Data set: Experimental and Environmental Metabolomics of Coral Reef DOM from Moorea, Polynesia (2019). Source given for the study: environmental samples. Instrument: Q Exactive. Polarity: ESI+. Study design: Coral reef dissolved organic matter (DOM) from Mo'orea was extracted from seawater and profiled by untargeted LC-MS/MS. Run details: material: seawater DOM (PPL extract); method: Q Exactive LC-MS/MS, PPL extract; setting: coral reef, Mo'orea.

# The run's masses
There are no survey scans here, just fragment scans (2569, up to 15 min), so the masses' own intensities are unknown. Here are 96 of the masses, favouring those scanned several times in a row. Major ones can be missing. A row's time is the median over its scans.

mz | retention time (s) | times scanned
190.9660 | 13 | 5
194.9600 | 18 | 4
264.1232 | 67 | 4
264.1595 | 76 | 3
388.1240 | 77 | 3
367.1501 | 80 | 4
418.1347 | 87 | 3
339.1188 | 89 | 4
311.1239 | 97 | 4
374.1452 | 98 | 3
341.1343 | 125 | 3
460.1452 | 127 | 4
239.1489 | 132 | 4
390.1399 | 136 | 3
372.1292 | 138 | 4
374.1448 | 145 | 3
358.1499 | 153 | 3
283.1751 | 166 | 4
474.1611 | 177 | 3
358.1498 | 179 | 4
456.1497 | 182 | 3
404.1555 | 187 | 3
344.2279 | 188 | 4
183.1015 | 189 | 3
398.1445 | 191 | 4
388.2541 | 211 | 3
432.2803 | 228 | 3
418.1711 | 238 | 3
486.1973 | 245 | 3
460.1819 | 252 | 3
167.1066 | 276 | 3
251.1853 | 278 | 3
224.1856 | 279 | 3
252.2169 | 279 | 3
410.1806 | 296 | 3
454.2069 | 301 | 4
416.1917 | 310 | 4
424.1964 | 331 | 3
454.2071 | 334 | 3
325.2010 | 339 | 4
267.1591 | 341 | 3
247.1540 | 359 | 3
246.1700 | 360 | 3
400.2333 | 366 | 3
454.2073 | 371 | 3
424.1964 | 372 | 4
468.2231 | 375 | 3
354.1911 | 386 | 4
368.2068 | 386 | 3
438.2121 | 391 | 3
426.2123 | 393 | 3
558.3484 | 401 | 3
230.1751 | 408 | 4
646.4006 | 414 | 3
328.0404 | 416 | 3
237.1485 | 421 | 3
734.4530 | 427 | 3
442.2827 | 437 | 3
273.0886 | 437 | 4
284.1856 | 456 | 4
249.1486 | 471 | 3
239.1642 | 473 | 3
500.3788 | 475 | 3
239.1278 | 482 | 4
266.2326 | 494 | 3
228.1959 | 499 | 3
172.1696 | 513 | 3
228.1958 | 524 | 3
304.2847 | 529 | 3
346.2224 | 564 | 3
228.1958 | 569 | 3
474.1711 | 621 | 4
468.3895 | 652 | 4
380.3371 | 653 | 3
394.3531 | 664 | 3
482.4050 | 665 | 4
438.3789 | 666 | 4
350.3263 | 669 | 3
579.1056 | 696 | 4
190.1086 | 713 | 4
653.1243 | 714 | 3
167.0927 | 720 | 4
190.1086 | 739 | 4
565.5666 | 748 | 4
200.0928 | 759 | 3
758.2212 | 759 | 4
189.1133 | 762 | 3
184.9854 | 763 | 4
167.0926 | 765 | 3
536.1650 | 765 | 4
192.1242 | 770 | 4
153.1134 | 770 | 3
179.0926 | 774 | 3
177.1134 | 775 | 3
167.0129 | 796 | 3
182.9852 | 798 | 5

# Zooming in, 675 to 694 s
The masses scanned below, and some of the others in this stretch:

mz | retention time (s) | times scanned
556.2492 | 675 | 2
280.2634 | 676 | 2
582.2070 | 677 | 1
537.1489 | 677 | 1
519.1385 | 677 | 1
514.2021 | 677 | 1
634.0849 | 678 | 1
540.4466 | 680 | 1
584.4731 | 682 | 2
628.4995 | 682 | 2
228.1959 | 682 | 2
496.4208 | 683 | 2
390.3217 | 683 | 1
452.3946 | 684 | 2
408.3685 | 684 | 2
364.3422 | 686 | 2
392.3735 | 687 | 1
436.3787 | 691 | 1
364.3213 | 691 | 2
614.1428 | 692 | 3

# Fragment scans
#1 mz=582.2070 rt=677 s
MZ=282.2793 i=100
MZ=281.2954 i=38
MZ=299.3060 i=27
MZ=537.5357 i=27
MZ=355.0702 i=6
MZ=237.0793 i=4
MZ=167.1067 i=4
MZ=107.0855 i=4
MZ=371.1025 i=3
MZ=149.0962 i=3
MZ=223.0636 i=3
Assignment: Reads as siloxane background ion. This scan alone may not settle the call. Confidence 0.93.

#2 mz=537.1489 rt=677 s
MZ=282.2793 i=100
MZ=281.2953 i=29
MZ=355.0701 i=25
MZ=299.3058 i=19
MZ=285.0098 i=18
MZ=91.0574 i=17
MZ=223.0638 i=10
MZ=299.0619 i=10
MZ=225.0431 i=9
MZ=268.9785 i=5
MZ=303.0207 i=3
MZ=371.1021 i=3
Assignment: Reads as siloxane background ion. Confidence 0.95.

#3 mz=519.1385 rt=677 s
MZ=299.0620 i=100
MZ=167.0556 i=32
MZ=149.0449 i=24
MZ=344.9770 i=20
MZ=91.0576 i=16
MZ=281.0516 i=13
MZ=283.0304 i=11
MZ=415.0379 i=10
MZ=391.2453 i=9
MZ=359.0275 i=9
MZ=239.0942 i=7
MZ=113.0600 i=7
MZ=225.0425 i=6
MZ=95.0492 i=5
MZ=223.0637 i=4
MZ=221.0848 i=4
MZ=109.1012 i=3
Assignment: Fragments with one fitting formula: 149.0449 C5H9O5+, 113.0600 C6H9O2+.

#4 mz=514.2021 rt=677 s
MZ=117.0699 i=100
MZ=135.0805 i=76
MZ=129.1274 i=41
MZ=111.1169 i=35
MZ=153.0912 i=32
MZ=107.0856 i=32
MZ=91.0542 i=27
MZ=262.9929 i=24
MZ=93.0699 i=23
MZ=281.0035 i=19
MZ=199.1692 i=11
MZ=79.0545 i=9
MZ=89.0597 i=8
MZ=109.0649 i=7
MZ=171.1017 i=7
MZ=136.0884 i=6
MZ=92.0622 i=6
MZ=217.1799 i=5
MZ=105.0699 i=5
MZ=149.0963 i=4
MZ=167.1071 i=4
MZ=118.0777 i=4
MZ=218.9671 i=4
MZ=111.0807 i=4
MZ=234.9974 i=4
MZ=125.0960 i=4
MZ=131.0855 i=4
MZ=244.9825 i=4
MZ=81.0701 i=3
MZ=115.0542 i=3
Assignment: Ranked ion formulas (unconfirmed): C24H37NO7PS+ 0.10. Fragments with one fitting formula: 153.0912 C9H13O2+, 135.0805 C9H11O+, 129.1274 C8H17O+, 117.0699 C9H9+, 111.1169 C8H15+.

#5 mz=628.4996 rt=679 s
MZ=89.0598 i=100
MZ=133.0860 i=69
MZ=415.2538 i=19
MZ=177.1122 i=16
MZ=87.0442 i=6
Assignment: Peaks explained: 415.2538 C18H39O10+, 133.0860 C6H13O3+, 89.0598 C4H9O2+. [M+NH4]+ of C32H66O10; a weak lead is CCCCCCCCCCCCCCOCCOCCOCCOCCOCCOCCOCCOCCOCCO or something close to it. Confidence 0.66. Class: Organooxygen compounds.

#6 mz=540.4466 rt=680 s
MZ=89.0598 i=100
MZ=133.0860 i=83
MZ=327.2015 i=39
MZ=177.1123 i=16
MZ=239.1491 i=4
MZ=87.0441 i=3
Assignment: [M+NH4]+ of C28H58O8; a weak lead is CCCCCCCCCCCCCCOCCOCCOCCOCCOCCOCCOCCO or something close to it. Confidence 0.60. Class: Organooxygen compounds.

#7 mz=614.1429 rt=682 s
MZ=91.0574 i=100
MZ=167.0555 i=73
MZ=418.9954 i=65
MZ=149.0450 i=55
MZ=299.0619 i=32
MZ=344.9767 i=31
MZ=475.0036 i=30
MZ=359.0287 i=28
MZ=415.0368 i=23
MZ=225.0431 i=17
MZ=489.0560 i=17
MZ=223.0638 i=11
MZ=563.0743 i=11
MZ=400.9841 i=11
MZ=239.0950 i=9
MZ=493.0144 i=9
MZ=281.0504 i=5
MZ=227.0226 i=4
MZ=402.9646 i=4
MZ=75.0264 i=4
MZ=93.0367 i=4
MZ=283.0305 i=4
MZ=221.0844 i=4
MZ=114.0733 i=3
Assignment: Reads as siloxane background ion. Confidence 0.95.

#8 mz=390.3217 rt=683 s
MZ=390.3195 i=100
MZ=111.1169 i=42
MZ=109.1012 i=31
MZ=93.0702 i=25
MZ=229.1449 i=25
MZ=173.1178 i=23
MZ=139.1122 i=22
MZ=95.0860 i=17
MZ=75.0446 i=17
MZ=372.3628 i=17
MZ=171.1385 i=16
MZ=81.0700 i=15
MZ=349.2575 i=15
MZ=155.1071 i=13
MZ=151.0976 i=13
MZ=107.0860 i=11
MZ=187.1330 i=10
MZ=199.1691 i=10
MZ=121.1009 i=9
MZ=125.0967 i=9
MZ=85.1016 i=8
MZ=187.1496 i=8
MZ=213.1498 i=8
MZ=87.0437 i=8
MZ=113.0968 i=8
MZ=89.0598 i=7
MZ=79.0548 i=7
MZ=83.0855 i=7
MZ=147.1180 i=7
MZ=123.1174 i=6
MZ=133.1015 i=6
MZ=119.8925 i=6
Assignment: Assigned product ions: 173.1178 C9H17O3+, 111.1169 C8H15+, 109.1012 C8H13+, 93.0702 C7H9+. Best ion formula, uncertain: C21H44NO5+. Confidence 0.67.

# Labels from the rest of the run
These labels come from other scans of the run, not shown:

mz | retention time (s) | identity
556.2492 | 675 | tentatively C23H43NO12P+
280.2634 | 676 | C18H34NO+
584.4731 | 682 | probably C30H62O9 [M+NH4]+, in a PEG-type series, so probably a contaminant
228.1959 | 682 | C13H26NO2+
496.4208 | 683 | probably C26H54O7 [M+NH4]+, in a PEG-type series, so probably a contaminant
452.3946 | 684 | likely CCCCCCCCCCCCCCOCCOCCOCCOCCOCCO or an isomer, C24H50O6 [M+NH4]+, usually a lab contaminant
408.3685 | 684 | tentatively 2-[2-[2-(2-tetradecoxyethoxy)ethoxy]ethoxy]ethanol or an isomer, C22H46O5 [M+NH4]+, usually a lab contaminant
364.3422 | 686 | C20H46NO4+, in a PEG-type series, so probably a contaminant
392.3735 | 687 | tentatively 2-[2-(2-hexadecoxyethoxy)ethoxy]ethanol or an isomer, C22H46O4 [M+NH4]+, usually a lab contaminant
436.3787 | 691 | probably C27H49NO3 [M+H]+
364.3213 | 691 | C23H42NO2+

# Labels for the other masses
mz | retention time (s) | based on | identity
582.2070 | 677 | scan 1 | probably a siloxane background ion
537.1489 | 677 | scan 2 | probably a siloxane background ion
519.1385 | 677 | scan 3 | unassigned
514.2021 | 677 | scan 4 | unassigned
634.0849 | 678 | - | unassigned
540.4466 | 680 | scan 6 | tentatively CCCCCCCCCCCCCCOCCOCCOCCOCCOCCOCCOCCO or an isomer, C28H58O8 [M+NH4]+, usually a lab contaminant
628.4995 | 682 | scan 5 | tentatively CCCCCCCCCCCCCCOCCOCCOCCOCCOCCOCCOCCOCCOCCO or an isomer, C32H66O10 [M+NH4]+, usually a lab contaminant
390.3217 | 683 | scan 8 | tentatively C21H44NO5+
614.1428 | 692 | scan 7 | probably a siloxane background ion